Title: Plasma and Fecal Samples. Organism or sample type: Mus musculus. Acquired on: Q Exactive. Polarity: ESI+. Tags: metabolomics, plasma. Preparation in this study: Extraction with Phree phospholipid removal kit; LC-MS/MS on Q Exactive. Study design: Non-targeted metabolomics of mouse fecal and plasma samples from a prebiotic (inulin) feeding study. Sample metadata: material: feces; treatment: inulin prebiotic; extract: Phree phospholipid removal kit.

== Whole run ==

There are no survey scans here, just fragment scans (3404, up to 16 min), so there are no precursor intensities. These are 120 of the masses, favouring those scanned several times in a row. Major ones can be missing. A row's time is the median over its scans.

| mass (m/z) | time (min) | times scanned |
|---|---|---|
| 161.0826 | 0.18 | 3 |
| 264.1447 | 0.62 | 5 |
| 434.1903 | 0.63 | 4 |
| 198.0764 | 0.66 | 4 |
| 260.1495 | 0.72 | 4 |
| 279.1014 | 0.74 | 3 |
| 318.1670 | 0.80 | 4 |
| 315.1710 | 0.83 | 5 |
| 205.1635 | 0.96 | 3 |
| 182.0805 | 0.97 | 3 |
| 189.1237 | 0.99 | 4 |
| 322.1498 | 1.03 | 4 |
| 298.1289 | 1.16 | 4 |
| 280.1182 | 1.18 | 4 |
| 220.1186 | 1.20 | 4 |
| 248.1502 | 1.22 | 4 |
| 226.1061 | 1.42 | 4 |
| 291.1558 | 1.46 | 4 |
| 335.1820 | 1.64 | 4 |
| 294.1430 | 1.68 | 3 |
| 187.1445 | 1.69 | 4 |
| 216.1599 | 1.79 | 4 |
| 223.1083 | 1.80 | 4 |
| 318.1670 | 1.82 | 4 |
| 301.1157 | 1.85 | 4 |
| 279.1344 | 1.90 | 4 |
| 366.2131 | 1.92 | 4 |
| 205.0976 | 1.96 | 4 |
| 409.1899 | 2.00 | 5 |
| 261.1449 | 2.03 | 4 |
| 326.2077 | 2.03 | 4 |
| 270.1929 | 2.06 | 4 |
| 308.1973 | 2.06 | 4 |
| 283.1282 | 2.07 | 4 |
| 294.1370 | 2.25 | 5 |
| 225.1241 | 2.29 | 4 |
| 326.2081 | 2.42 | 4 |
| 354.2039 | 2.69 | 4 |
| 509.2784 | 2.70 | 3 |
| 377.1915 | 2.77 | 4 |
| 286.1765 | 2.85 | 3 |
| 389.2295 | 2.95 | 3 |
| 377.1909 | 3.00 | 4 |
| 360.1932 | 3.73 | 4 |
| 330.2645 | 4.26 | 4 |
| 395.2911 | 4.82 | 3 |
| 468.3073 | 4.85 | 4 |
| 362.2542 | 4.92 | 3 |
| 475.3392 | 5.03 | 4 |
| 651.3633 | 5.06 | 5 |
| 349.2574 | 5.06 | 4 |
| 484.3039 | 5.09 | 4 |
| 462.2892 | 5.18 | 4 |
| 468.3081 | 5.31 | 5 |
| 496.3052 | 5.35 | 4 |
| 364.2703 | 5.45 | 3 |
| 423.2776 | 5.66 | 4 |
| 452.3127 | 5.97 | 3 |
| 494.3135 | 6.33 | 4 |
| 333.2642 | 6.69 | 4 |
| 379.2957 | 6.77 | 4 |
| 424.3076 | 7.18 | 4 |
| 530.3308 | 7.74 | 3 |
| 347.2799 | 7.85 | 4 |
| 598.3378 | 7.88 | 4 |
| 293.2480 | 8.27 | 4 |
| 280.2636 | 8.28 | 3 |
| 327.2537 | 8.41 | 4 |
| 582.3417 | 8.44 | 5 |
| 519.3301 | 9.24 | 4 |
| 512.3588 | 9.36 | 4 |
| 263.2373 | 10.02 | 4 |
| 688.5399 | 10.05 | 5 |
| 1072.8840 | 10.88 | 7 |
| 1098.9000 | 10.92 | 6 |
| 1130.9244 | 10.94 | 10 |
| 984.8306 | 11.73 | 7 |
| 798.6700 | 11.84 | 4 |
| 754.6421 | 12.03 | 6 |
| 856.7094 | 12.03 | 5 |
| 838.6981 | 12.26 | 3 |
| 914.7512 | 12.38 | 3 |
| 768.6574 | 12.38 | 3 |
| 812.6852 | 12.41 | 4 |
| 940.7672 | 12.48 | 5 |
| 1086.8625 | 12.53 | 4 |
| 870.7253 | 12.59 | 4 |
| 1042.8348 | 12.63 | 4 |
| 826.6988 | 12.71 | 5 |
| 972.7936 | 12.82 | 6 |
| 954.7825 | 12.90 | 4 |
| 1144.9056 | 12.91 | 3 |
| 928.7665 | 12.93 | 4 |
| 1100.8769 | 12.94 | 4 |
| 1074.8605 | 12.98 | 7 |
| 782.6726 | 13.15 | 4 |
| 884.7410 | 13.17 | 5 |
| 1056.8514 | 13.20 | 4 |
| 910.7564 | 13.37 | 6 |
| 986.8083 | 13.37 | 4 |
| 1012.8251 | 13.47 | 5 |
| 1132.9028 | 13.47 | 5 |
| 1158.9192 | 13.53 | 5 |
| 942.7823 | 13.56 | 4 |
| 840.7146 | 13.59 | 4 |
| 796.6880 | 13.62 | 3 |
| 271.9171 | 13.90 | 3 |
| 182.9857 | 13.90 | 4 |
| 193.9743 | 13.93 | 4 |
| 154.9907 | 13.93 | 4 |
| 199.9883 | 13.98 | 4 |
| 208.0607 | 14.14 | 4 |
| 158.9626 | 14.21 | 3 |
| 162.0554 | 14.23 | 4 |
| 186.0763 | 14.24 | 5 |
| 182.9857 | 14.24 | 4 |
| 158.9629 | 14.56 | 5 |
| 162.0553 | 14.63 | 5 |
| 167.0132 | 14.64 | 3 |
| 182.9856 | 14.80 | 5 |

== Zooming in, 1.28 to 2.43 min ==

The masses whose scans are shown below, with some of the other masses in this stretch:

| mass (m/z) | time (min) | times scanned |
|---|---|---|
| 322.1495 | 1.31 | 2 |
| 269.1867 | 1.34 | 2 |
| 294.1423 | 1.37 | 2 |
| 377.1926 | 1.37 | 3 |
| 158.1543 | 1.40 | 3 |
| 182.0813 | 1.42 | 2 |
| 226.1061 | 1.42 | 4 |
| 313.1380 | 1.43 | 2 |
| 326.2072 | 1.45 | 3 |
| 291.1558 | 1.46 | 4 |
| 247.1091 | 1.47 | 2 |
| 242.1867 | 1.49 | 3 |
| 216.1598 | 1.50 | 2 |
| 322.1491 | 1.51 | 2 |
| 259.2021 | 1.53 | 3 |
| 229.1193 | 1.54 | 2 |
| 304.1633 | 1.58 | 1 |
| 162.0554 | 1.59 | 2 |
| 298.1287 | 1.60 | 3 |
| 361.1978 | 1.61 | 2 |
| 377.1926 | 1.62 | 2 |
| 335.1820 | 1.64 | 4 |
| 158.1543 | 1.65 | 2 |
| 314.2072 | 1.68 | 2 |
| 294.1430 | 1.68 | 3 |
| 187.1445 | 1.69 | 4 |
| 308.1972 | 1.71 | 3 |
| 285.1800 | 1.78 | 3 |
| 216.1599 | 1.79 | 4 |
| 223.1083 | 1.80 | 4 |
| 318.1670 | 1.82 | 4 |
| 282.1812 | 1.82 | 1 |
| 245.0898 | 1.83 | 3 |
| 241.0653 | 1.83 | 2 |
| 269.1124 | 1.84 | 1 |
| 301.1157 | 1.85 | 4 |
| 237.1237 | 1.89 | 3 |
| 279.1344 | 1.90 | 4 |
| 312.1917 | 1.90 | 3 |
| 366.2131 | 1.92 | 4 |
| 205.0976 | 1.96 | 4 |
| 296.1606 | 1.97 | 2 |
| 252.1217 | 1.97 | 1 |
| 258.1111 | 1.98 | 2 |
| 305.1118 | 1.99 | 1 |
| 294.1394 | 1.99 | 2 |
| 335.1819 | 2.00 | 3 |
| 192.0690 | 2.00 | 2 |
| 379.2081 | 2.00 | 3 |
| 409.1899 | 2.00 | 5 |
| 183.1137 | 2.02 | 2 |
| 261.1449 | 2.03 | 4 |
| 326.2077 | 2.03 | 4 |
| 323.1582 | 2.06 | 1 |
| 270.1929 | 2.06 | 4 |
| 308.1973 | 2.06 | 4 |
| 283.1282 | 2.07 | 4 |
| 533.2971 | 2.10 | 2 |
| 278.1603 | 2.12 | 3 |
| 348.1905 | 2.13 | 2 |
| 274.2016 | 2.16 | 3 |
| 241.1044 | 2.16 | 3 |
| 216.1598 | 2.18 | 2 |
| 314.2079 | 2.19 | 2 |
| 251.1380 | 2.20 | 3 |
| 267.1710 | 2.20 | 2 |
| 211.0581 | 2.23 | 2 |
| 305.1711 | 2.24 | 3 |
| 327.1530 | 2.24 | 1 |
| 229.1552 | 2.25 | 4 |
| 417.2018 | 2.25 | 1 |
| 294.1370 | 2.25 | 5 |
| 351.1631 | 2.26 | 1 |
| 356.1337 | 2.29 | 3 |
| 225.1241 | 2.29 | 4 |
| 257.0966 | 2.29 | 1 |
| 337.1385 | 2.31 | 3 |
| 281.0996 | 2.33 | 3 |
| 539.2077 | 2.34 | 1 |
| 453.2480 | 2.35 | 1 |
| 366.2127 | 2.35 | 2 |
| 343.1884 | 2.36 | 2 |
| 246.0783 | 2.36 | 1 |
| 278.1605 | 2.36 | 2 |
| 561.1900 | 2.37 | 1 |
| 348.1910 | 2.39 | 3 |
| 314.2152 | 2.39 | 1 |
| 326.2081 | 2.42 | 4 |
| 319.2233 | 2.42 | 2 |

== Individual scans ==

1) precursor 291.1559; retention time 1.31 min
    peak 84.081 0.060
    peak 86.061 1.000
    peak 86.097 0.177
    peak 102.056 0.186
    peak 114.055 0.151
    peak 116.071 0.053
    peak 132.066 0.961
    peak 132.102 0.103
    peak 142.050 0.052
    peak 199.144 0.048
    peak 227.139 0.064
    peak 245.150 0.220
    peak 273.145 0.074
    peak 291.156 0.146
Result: C12H23N2O6+; most likely C12H22N2O6 as [M+H]+. No structure assigned. Confidence 1.00. Class: Carboxylic acids and derivatives.
Peak assignments:
291.156 = C12H23N2O6+ precursor
273.145 = C12H21N2O5+
245.150 = C11H21N2O4+
227.139 = C11H19N2O3+
199.144 = C10H19N2O2+
142.050 = C6H8NO3+
132.102 = C6H14NO2+
132.066 = C5H10NO3+
116.071 = C5H10NO2+
114.055 = C5H8NO2+
102.056 = C4H8NO2+
86.097 = C5H12N+
86.061 = C4H8NO+
84.081 = C5H10N+
Candidates for C12H22N2O6 [M+H]+, with the chance of each:
CCC(C)C(NC(=O)CNC(C(=O)O)C(C)O)C(=O)O (in silico) 7%
CC(C)CC(NC(=O)CNC(C(=O)O)C(C)O)C(=O)O (in silico) 6%
not listed 87%

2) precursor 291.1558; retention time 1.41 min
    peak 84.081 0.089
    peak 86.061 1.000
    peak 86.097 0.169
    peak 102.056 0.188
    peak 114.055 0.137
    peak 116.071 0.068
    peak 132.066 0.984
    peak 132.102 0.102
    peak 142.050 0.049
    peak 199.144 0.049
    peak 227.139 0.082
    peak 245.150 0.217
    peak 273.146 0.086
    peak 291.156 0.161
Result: C12H23N2O6+; most likely C12H22N2O6 as [M+H]+. No structure assigned. Confidence 1.00. Class: Carboxylic acids and derivatives.
Peak assignments:
291.156 = C12H23N2O6+ precursor
273.146 = C12H21N2O5+
245.150 = C11H21N2O4+
227.139 = C11H19N2O3+
199.144 = C10H19N2O2+
142.050 = C6H8NO3+
132.102 = C6H14NO2+
132.066 = C5H10NO3+
116.071 = C5H10NO2+
114.055 = C5H8NO2+
102.056 = C4H8NO2+
86.097 = C5H12N+
86.061 = C4H8NO+
84.081 = C5H10N+
Candidates for C12H22N2O6 [M+H]+, with the chance of each:
CCC(C)C(NC(=O)CNC(C(=O)O)C(C)O)C(=O)O (in silico) 7%
CC(C)CC(NC(=O)CNC(C(=O)O)C(C)O)C(=O)O (in silico) 6%
not listed 87%

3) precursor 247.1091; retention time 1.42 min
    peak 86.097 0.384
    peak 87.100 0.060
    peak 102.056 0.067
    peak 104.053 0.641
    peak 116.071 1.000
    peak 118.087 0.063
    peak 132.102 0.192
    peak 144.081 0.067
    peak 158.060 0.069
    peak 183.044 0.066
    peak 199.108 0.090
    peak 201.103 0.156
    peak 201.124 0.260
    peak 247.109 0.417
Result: Ion formula probably C13H15N2O3+. This scan alone may not settle the call.

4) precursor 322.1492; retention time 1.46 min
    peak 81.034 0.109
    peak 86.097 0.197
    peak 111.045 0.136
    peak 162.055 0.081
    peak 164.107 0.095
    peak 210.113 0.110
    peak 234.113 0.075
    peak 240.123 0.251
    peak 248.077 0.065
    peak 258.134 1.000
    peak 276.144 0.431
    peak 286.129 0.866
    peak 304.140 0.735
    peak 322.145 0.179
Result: C13H24NO8+; most likely C13H23NO8 as [M+H]+. No structure assigned. Confidence 0.98.
Peak assignments:
304.140 = C13H22NO7+
286.129 = C13H20NO6+
276.144 = C12H22NO6+
258.134 = C12H20NO5+
248.077 = C9H14NO7+
240.123 = C12H18NO4+
210.113 = C11H16NO3+
164.107 = C10H14NO+
162.055 = C9H8NO2+
111.045 = C6H7O2+
86.097 = C5H12N+
81.034 = C5H5O+

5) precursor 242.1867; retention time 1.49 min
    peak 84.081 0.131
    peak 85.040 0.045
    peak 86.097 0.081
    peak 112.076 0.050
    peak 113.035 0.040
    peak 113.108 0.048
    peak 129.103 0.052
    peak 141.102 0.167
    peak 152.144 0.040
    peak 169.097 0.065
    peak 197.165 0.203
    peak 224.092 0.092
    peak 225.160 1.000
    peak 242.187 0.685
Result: C12H24N3O2+; most likely C12H23N3O2 as [M+H]+. No structure assigned. Confidence 0.74.
Peak assignments:
242.187 = C12H24N3O2+ precursor
225.160 = C12H21N2O2+
197.165 = C11H21N2O+
169.097 = C8H13N2O2+
141.102 = C7H13N2O+
129.103 = C6H13N2O+
113.108 = C6H13N2+
113.035 = C4H5N2O2+
112.076 = C6H10NO+
86.097 = C5H12N+
85.040 = C3H5N2O+
84.081 = C5H10N+
Candidates for C12H23N3O2 [M+H]+, with the chance of each:
3-(4-aminobutyl)-6-(2-methylpropyl)piperazine-2,5-dione, CC(C)CC1NC(=O)C(CCCCN)NC1=O 40%
3-(4-aminobutyl)-6-[(2S)-butan-2-yl]piperazine-2,5-dione, CCC(C)C1NC(=O)C(CCCCN)NC1=O (in silico) 10%
not listed 50%

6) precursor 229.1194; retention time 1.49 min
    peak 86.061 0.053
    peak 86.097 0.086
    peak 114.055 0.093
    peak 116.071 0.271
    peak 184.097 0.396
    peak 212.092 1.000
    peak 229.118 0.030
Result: C10H17N2O4+; most likely C10H16N2O4 as [M+H]+. No structure assigned. Confidence 0.97. Class: Carboxylic acids and derivatives.
Peak assignments:
229.118 = C10H17N2O4+ precursor
212.092 = C10H14NO4+
184.097 = C9H14NO3+
116.071 = C5H10NO2+
114.055 = C5H8NO2+
86.097 = C5H12N+
86.061 = C4H8NO+
Candidates for C10H16N2O4 [M+H]+, with the chance of each:
NC(=O)CCCC(=O)N1CCCC1C(=O)O (in silico) 21%
not listed 79%

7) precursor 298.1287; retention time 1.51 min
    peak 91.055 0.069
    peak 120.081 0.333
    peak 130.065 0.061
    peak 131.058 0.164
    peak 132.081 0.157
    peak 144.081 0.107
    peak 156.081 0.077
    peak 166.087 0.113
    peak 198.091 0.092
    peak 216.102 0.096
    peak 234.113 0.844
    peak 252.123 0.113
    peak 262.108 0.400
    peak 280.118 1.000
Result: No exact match. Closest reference: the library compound, O=CC(NC(Cc1ccccc1)C(=O)O)C(O)C(O)C(O)CO ([M+H]+ 328.1391), shifted by -30.0106 (-CH2O). Ion C14H20NO6+, neutral C14H19NO6. The formula is firmer than the structure.
Peak assignments:
280.118 = C14H18NO5+
262.108 = C14H16NO4+
252.123 = C13H18NO4+
234.113 = C13H16NO3+
216.102 = C13H14NO2+
198.091 = C13H12NO+
166.087 = C9H12NO2+
156.081 = C11H10N+
144.081 = C10H10N+
132.081 = C9H10N+
130.065 = C9H8N+
120.081 = C8H10N+
91.055 = C7H7+

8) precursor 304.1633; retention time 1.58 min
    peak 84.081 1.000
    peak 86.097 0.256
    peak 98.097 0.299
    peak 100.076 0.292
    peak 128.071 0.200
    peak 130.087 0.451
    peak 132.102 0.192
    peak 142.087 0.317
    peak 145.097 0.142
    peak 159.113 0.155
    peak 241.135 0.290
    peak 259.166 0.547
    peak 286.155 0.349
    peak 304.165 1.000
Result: Fragments with one fitting formula: 145.097 C6H13N2O2+, 142.087 C7H12NO2+, 132.102 C6H14NO2+, 130.087 C6H12NO2+, 128.071 C6H10NO2+, 100.076 C5H10NO+, 98.097 C6H12N+, 86.097 C5H12N+, 84.081 C5H10N+. Candidate ion formulas, none certain: C14H23N3NaO3+ 0.11. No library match.

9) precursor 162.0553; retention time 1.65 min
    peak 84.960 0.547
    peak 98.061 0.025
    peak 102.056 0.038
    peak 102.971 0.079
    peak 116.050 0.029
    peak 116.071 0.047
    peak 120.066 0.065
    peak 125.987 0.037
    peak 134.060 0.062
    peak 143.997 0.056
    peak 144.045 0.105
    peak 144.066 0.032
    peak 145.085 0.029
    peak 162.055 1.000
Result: C9H8NO2+; most likely C9H7NO2 as [M+H]+. No structure assigned.

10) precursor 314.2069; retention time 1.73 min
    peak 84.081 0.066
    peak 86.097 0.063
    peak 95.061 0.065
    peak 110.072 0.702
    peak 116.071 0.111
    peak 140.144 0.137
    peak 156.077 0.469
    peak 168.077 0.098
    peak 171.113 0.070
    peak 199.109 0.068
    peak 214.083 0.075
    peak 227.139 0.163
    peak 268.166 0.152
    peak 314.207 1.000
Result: Ion formula probably C15H28N3O4+. The call may need more than this one scan. Confidence 0.71.
Peak assignments:
314.207 = C15H28N3O4+ precursor
268.166 = C13H22N3O3+
227.139 = C11H19N2O3+
214.083 = C8H12N3O4+
199.109 = C9H15N2O3+
171.113 = C8H15N2O2+
168.077 = C7H10N3O2+
156.077 = C6H10N3O2+
140.144 = C9H18N+
116.071 = C5H10NO2+
110.072 = C5H8N3+
95.061 = C5H7N2+
86.097 = C5H12N+
84.081 = C5H10N+

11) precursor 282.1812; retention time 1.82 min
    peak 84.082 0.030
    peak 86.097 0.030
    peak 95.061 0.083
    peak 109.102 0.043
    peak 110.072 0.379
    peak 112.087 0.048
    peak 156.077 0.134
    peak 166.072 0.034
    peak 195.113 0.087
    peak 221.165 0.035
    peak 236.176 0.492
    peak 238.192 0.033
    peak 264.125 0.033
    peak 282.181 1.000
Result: Likely 3-(1H-imidazol-5-yl)-2-(octanoylamino)propanoic acid, CCCCCCCC(=O)NC(Cc1cnc[nH]1)C(=O)O or a close isomer (C14H23N3O3, [M+H]+). Confidence 0.77. Class: Carboxylic acids and derivatives.
Peak assignments:
282.181 = C14H24N3O3+ precursor
238.192 = C13H24N3O+
236.176 = C13H22N3O+
221.165 = C13H21N2O+
195.113 = C10H15N2O2+
156.077 = C6H10N3O2+
112.087 = C5H10N3+
110.072 = C5H8N3+
109.102 = C8H13+
95.061 = C5H7N2+
86.097 = C5H12N+
84.082 = C5H10N+
Candidates for C14H23N3O3 [M+H]+, with the chance of each:
3-(1H-imidazol-5-yl)-2-(octanoylamino)propanoic acid, CCCCCCCC(=O)NC(Cc1cnc[nH]1)C(=O)O 21%
not listed 79%

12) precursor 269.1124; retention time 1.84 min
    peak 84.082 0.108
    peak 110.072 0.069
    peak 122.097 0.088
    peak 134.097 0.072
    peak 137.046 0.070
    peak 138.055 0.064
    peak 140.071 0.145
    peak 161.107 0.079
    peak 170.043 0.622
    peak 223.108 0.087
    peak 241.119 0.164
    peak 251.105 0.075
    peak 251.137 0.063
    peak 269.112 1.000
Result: Ion formula probably C10H18N2NaO5+. Confidence 0.78.
Peak assignments:
269.112 = C10H18N2NaO5+ precursor
170.043 = C5H9NNaO4+
140.071 = C7H10NO2+
138.055 = C7H8NO2+
134.097 = C9H12N+
122.097 = C8H12N+
84.082 = C5H10N+

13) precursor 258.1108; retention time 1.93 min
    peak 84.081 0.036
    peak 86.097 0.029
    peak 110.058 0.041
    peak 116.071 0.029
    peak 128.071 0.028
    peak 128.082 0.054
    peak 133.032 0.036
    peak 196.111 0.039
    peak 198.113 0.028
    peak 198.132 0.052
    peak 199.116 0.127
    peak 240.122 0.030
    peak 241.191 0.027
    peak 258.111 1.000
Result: The ion is C13H17NNaO3+. Another ion of the same compound would help confirm this.

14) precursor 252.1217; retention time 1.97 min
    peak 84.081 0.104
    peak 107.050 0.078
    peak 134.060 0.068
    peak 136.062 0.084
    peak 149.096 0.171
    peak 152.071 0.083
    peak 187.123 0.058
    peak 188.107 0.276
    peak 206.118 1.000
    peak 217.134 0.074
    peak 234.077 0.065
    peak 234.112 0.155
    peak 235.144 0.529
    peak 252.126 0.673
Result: Mass differences fit H2O to 234.112. Fragments with one fitting formula: 149.096 C10H13O+, 84.081 C5H10N+. No formula scored well. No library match.

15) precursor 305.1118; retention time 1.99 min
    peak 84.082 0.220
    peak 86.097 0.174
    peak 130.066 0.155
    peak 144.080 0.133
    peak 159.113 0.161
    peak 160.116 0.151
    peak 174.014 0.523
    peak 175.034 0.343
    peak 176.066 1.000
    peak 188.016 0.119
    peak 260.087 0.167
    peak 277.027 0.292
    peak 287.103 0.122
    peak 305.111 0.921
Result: Ion formula probably C13H18N2NaO5+. The call may need more than this one scan.

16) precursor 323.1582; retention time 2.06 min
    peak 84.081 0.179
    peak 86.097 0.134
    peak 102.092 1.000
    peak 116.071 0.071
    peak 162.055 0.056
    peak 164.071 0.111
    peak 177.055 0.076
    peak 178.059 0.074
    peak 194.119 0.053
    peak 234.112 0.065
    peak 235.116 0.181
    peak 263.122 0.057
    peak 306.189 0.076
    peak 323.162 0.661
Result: C16H23N2O5+; most likely C16H22N2O5 as [M+H]+. No structure assigned. Confidence 0.72.
Peak assignments:
323.162 = C16H23N2O5+ precursor
234.112 = C13H16NO3+
194.119 = C11H16NO2+
177.055 = C10H9O3+
164.071 = C9H10NO2+
162.055 = C9H8NO2+
116.071 = C5H10NO2+
102.092 = C5H12NO+
86.097 = C5H12N+
84.081 = C5H10N+

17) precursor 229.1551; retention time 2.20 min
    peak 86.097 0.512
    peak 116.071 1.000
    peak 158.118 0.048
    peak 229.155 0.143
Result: Tentatively H-Ile-Pro-OH, CCC(C)C(N)C(=O)N1CCCC1C(=O)O or a related isomer (C11H20N2O3, [M+H]+). Confidence 0.53. Class: Carboxylic acids and derivatives.
Peak assignments:
229.155 = C11H21N2O3+ precursor
158.118 = C8H16NO2+
116.071 = C5H10NO2+
86.097 = C5H12N+
Candidates for C11H20N2O3 [M+H]+, with the chance of each:
H-Ile-Pro-OH, CCC(C)C(N)C(=O)N1CCCC1C(=O)O 43%
Leucylproline, CC(C)CC(N)C(=O)N1CCCC1C(=O)O 25%
not listed 32%

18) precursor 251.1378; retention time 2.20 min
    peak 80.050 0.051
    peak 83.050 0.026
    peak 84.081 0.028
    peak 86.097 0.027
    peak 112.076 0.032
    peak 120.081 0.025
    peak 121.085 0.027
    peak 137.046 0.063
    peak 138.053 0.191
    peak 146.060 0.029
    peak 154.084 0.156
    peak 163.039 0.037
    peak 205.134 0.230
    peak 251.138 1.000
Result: Comes out with scan 17, and together they fit one molecule, C11H20N2O3, as [M+H]+ there and [M+Na]+ here. That would make the ion C11H20N2NaO3+.
Peak assignments:
251.138 = C11H20N2NaO3+ precursor
154.084 = C6H13NNaO2+
146.060 = C9H8NO+
138.053 = C5H9NNaO2+
120.081 = C8H10N+
112.076 = C6H10NO+
86.097 = C5H12N+
84.081 = C5H10N+
83.050 = C5H7O+
80.050 = C5H6N+

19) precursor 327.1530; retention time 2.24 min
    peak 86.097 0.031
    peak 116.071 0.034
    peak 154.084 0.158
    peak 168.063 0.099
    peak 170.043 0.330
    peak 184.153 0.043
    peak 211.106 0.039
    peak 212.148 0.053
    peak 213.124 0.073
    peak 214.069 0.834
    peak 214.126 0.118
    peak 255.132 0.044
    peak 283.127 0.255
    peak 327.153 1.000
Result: C13H24N2NaO6+; most likely C13H24N2O6 as [M+Na]+. No structure assigned. Confidence 0.73.
Peak assignments:
327.153 = C13H24N2NaO6+ precursor
283.127 = C11H20N2NaO5+
255.132 = C10H20N2NaO4+
214.069 = C7H13NNaO5+
213.124 = C10H17N2O3+
211.106 = C8H16N2NaO3+
170.043 = C5H9NNaO4+
168.063 = C6H11NNaO3+
154.084 = C6H13NNaO2+
116.071 = C5H10NO2+

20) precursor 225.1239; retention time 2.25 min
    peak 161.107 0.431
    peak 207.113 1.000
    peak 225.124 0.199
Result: C11H17N2O3+; most likely C11H16N2O3 as [M+H]+. No structure assigned. This scan alone may not settle the call. Confidence 0.83.
Peak assignments:
225.124 = C11H17N2O3+ precursor
207.113 = C11H15N2O2+
161.107 = C10H13N2+

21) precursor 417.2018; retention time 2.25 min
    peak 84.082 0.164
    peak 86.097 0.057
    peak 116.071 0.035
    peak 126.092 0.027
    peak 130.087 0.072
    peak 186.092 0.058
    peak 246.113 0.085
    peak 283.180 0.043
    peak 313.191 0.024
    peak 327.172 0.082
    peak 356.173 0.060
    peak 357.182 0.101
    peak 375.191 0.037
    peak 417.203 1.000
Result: Mass differences fit C2H2O to 375.191, C2H4O2 to 357.182. Candidate ion formulas, none certain: C22H29N2O6+ 0.74. The first would be C22H28N2O6 as [M+H]+. If C22H29N2O6+: fragment formulas: 375.191 C20H27N2O5+, 357.182 C20H25N2O4+, 327.172 C19H23N2O3+, 313.191 C19H25N2O2+, 283.180 C18H23N2O+, 246.113 C14H16NO3+, 186.092 C12H12NO+, 130.087 C6H12NO2+, 126.092 C7H12NO+, 116.071 C5H10NO2+, 86.097 C5H12N+, 84.082 C5H10N+. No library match.

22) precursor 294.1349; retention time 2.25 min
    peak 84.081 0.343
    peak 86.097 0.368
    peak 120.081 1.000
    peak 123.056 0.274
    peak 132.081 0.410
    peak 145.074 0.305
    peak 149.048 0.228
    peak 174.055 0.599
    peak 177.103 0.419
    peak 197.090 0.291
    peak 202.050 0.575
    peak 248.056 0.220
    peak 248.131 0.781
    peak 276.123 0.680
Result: Mass differences fit C6H10O5 to 132.081. Fragments with one fitting formula: 132.081 C9H10N+, 120.081 C8H10N+, 86.097 C5H12N+, 84.081 C5H10N+. No formula scored well. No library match.

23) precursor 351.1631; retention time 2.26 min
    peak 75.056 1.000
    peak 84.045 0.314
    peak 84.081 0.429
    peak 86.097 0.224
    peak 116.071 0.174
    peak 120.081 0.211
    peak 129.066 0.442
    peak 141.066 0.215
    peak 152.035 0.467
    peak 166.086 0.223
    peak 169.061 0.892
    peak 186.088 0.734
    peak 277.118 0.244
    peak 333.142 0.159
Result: Fragments with one fitting formula: 169.061 C7H9N2O3+, 141.066 C6H9N2O2+, 129.066 C5H9N2O2+, 120.081 C8H10N+, 116.071 C5H10NO2+, 86.097 C5H12N+, 84.081 C5H10N+, 84.045 C4H6NO+, 75.056 C2H7N2O+. No formula scored well. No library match.

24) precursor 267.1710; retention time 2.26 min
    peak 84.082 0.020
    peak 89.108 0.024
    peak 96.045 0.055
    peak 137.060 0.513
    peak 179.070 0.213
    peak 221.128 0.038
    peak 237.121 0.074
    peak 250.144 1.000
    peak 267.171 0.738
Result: [M+H]+ of C14H22N2O3, probably COc1cc(CCC(=O)NCCCCN)ccc1O. Confidence 0.72. Class: Phenols.
Peak assignments:
267.171 = C14H23N2O3+ precursor
250.144 = C14H20NO3+
179.070 = C10H11O3+ from *C(=O)CCc1ccc(O)c(OC)c1
137.060 = C8H9O2+ from *Cc1ccc(O)c(OC)c1
96.045 = C5H6NO+
Candidates for C14H22N2O3 [M+H]+, with the chance of each:
COc1cc(CCC(=O)NCCCCN)ccc1O 72%
not listed 28%

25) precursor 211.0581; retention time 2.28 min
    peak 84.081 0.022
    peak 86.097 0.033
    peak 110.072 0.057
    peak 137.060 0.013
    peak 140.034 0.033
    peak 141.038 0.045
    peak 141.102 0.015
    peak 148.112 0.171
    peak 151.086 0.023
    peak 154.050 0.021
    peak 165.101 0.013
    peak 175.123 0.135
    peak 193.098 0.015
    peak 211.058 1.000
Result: Fragments with one fitting formula: 154.050 C7H8NO3+, 140.034 C6H6NO3+. No formula scored well. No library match.

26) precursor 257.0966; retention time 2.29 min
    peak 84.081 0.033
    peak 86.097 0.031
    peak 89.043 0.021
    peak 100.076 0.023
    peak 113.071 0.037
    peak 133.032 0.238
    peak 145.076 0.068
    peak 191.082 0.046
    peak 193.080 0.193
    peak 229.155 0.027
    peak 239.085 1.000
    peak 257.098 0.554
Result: Mass differences fit H2O to 239.085, CH2O2 + H2O to 193.080. Candidate ion formulas, none certain: C19H13O+ 0.46; C11H17N2O3S+ 0.31. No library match.

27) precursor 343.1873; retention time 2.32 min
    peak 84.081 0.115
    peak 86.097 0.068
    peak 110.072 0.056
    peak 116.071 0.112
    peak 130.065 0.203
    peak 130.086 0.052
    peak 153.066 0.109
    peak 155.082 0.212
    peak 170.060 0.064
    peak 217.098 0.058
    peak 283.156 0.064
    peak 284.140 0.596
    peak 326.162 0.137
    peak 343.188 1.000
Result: Ion formula probably C17H23N6O2+. Confidence 0.71.
Peak assignments:
343.188 = C17H23N6O2+ precursor
326.162 = C17H20N5O2+
284.140 = C16H18N3O2+
283.156 = C16H19N4O+
217.098 = C12H13N2O2+
170.060 = C11H8NO+
155.082 = C7H11N2O2+
153.066 = C7H9N2O2+
130.086 = C6H12NO2+
130.065 = C9H8N+
116.071 = C5H10NO2+
110.072 = C5H8N3+
86.097 = C5H12N+
84.081 = C5H10N+
Candidates for C17H22N6O2 [M+H]+, with the chance of each:
NC(N)=NCCCC1NC(=O)C(Cc2c[nH]c3ccccc23)NC1=O 18%
not listed 82%

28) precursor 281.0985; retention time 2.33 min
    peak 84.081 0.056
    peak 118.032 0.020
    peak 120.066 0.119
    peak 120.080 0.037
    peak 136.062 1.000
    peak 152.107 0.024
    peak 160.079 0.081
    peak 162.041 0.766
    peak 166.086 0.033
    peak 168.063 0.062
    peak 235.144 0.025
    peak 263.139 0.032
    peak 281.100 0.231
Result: Tentatively 3-hydroxy-2-(7H-purin-6-ylcarbamoylamino)butanoic acid, CC(O)C(NC(=O)Nc1ncnc2nc[nH]c12)C(=O)O (C10H12N6O4, [M+H]+). Confidence 0.64.
Peak assignments:
281.100 = C10H13N6O4+ precursor
162.041 = C6H4N5O+
136.062 = C5H6N5+
120.066 = C4H10NO3+
84.081 = C5H10N+
Candidates for C10H12N6O4 [M+H]+, with the chance of each:
3-hydroxy-2-(7H-purin-6-ylcarbamoylamino)butanoic acid, CC(O)C(NC(=O)Nc1ncnc2nc[nH]c12)C(=O)O 64%
not listed 36%

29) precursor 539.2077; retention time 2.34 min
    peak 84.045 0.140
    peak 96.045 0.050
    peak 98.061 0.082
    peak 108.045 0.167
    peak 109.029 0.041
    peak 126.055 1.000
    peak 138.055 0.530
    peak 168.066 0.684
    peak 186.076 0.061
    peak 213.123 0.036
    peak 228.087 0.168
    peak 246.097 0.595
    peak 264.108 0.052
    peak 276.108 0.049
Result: C21H34N2O14, seen as [M+H]+. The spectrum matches (DAG)(NAM)-None, C1(O)C(O)C(COC(C)=O)OC(OC2C(CO)OC(O)C(NC(C)=O)C2OC(C)C(=O)O)C1NC(C)=O (MSI level 2). Belongs to Organic oxygen compounds / Organooxygen compounds.
Peak assignments:
246.097 = C10H16NO6+ from *C1OC(COC(C)=O)C(O)C(O)C1NC(C)=O
228.087 = C10H14NO5+
168.066 = C8H10NO3+
138.055 = C7H8NO2+
126.055 = C6H8NO2+
108.045 = C6H6NO+
84.045 = C4H6NO+

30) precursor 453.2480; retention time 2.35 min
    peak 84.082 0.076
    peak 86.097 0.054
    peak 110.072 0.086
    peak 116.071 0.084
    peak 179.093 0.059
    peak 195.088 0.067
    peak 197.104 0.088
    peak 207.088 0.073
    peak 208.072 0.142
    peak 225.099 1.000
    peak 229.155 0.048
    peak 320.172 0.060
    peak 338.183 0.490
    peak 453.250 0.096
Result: Fragments with one fitting formula: 116.071 C5H10NO2+, 86.097 C5H12N+, 84.082 C5H10N+. No formula scored well. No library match.

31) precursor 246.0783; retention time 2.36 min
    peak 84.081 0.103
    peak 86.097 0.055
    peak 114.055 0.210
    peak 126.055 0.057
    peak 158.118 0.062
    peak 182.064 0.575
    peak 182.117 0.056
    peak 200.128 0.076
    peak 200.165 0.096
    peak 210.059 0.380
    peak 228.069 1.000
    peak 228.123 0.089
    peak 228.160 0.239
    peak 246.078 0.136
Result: C10H16NO4S+; most likely C10H15NO4S as [M+H]+. No structure assigned. Confidence 0.79.
Peak assignments:
246.078 = C10H16NO4S+ precursor
228.069 = C10H14NO3S+
210.059 = C10H12NO2S+
182.117 = C10H16NO2+
182.064 = C9H12NOS+
158.118 = C8H16NO2+
126.055 = C6H8NO2+
114.055 = C5H8NO2+
86.097 = C5H12N+
84.081 = C5H10N+
Candidates for C10H15NO4S [M+H]+, with the chance of each:
O=C(O)CCCCC1SCC2NC(=O)OC21 17%
O=C(O)CCCCC(=O)NC1CCSC1=O (in silico) 5%
not listed 78%

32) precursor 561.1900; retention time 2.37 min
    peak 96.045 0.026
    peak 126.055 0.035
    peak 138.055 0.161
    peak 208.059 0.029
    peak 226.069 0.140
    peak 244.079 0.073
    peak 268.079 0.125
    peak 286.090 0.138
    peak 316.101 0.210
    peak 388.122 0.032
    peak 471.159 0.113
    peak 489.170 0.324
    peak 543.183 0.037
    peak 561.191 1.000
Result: Elutes with scan 29, and together they fit one molecule, C21H34N2O14, as [M+H]+ there and [M+Na]+ here. The ion is then C21H34N2NaO14+.
Peak assignments:
561.191 = C21H34N2NaO14+ precursor
543.183 = C21H32N2NaO13+
489.170 = C18H30N2NaO12+
471.159 = C18H28N2NaO11+
388.122 = C14H23NNaO10+
316.101 = C11H19NNaO8+
286.090 = C10H17NNaO7+
268.079 = C10H15NNaO6+
244.079 = C8H15NNaO6+
226.069 = C8H13NNaO5+
208.059 = C8H11NNaO4+
138.055 = C7H8NO2+
126.055 = C6H8NO2+
96.045 = C5H6NO+
Candidates for C21H34N2O14 [M+Na]+, with the chance of each:
(DAG)(NAM)-None, CC(=O)NC1C(OC2C(CO)OC(O)C(NC(C)=O)C2OC(C)C(=O)O)OC(COC(C)=O)C(O)C1O 19%
CC(=O)NC1C(OC2C(CO)OC(O)C(NC(C)=O)C2OC(C)C(=O)O)OC(CO)C(OC(C)=O)C1O (in silico) 3%
not listed 78%

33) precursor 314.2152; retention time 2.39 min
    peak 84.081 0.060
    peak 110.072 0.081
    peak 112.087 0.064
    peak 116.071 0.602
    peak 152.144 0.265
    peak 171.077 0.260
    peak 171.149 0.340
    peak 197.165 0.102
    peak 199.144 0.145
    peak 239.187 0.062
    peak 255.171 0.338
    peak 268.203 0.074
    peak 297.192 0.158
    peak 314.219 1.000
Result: Fragments with one fitting formula: 152.144 C10H18N+, 116.071 C5H10NO2+, 84.081 C5H10N+. No formula scored well. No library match.

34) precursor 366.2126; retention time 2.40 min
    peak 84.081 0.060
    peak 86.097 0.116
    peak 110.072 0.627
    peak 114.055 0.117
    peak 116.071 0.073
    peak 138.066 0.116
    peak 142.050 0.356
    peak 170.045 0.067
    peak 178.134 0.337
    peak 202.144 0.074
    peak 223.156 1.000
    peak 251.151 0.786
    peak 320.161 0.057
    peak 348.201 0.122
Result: Fragments with one fitting formula: 142.050 C6H8NO3+, 138.066 C6H8N3O+, 116.071 C5H10NO2+, 114.055 C5H8NO2+, 86.097 C5H12N+, 84.081 C5H10N+. No formula scored well. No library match.

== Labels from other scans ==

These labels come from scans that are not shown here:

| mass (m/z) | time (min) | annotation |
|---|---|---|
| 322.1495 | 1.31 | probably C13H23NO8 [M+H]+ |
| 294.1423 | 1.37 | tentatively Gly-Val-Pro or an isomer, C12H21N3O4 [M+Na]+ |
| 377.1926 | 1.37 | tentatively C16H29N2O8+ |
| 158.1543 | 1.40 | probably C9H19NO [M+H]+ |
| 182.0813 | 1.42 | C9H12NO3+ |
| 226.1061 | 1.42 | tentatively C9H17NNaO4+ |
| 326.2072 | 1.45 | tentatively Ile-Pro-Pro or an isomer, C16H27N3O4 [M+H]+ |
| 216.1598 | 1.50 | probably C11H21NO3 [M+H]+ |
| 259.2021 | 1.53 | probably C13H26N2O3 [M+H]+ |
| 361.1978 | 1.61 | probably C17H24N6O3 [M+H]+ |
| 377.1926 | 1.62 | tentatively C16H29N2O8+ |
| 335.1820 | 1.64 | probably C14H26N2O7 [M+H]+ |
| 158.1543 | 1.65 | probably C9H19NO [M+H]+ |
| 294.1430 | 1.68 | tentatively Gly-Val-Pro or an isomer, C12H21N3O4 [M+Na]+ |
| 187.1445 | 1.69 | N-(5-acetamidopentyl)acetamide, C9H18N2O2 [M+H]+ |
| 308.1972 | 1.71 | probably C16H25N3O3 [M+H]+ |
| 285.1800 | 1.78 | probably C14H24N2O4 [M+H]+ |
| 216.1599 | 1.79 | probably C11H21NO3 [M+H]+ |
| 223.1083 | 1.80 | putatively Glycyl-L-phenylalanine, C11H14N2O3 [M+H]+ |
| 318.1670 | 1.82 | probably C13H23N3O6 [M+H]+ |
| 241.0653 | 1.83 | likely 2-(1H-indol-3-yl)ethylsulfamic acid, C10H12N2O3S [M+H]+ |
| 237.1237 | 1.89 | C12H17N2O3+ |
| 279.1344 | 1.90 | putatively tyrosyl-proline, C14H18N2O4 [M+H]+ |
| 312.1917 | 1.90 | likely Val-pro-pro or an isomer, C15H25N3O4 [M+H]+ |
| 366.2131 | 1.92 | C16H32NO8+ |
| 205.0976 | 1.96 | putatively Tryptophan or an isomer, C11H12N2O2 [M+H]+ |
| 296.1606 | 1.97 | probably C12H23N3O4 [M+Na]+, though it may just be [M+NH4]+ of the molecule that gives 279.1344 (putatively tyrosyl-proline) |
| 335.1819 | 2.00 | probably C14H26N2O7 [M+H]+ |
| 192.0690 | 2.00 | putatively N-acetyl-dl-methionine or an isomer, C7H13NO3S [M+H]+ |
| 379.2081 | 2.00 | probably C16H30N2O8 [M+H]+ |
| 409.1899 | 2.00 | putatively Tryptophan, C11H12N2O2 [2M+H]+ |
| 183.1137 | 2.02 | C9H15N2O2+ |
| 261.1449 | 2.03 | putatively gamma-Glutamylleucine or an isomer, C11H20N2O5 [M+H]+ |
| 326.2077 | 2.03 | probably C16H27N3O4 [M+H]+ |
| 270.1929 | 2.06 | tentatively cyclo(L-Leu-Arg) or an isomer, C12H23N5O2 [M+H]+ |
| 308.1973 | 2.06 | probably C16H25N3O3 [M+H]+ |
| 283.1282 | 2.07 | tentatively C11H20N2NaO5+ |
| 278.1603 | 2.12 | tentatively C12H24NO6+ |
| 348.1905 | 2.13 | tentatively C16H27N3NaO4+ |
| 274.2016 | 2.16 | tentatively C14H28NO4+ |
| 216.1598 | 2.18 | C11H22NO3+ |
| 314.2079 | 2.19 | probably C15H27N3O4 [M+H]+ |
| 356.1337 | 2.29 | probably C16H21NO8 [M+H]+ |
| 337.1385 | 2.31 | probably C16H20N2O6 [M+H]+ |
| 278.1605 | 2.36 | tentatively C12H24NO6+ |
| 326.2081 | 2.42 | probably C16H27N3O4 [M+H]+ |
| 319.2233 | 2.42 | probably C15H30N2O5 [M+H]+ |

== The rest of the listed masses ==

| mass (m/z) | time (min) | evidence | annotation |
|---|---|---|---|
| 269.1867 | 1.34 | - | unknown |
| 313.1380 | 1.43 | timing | probably [M+Na]+ of the molecule that gives 291.1558 (C12H22N2O6) |
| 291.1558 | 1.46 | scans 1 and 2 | probably C12H22N2O6 [M+H]+ |
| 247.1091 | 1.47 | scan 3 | tentatively C13H15N2O3+ |
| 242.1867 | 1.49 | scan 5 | probably C12H23N3O2 [M+H]+ |
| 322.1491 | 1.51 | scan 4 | probably C13H23NO8 [M+H]+ |
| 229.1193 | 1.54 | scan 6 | probably C10H16N2O4 [M+H]+ |
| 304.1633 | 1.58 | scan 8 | unknown |
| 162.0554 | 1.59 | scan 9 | probably C9H7NO2 [M+H]+ |
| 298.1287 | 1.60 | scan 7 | probably C14H19NO6 [M+H]+ |
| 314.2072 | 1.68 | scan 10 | tentatively C15H28N3O4+ |
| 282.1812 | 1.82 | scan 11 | likely 3-(1H-imidazol-5-yl)-2-(octanoylamino)propanoic acid or an isomer, C14H23N3O3 [M+H]+ |
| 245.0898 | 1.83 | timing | probably [M+Na]+ of the molecule that gives 223.1083 (putatively Glycyl-L-phenylalanine) |
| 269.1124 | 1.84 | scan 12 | tentatively C10H18N2NaO5+ |
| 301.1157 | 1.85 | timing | probably [M+Na]+ of the molecule that gives 279.1344 (putatively tyrosyl-proline) |
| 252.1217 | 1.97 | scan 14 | unknown |
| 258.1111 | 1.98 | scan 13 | probably C13H17NNaO3+ |
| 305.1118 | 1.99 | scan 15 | tentatively C13H18N2NaO5+ |
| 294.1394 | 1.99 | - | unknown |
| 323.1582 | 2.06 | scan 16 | probably C16H22N2O5 [M+H]+ |
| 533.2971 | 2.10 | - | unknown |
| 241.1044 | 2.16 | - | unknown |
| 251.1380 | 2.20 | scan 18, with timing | probably [M+Na]+ of the molecule that gives 229.1552 (tentatively H-Ile-Pro-OH or an isomer) |
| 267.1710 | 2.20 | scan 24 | likely COc1cc(CCC(=O)NCCCCN)ccc1O, C14H22N2O3 [M+H]+ |
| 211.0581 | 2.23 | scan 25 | unknown |
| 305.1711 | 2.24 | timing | probably [M+H]+ of the molecule that gives 327.1530 (C13H24N2O6) |
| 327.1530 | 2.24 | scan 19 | probably C13H24N2O6 [M+Na]+ |
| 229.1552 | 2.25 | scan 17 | tentatively H-Ile-Pro-OH or an isomer, C11H20N2O3 [M+H]+ |
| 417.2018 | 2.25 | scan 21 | unknown |
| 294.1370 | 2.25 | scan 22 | unknown |
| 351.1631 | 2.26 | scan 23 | unknown |
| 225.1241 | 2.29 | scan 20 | probably C11H16N2O3 [M+H]+ |
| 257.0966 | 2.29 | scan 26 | unknown |
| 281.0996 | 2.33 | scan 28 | tentatively 3-hydroxy-2-(7H-purin-6-ylcarbamoylamino)butanoic acid, C10H12N6O4 [M+H]+ |
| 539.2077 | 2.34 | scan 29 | putatively (DAG)(NAM)-None, C21H34N2O14 [M+H]+ |
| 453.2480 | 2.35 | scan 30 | unknown |
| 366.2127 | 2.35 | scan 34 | unknown |
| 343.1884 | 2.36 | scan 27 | tentatively C17H23N6O2+ |
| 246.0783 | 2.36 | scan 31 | probably C10H15NO4S [M+H]+ |
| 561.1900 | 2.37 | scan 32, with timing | probably [M+Na]+ of the molecule that gives 539.2077 (putatively (DAG)(NAM)-None) |
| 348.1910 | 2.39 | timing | probably [M+Na]+ of the molecule that gives 326.2081 (C16H27N3O4) |
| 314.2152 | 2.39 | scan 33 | unknown |

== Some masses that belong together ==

- At 1.46 min, 2 masses probably come from one molecule, C12H22N2O6: 291.1558 [M+H]+ and 313.1380 [M+Na]+.
- At 1.80 min, 2 masses probably come from one molecule, putatively Glycyl-L-phenylalanine (C11H14N2O3): 223.1083 [M+H]+ and 245.0898 [M+Na]+.
- At 1.90 min, 2 masses probably come from one molecule, putatively tyrosyl-proline (C14H18N2O4): 279.1344 [M+H]+ and 301.1157 [M+Na]+.
- At 2.24 min, 2 masses probably come from one molecule, C13H24N2O6: 327.1530 [M+Na]+ and 305.1711 [M+H]+.
- At 2.25 min, 2 masses probably come from one molecule, tentatively H-Ile-Pro-OH or an isomer (C11H20N2O3): 229.1552 [M+H]+ and 251.1380 [M+Na]+.
- At 2.34 min, 2 masses probably come from one molecule, putatively (DAG)(NAM)-None (C21H34N2O14): 539.2077 [M+H]+ and 561.1900 [M+Na]+.
- At 2.42 min, 2 masses probably come from one molecule, C16H27N3O4: 326.2081 [M+H]+ and 348.1910 [M+Na]+.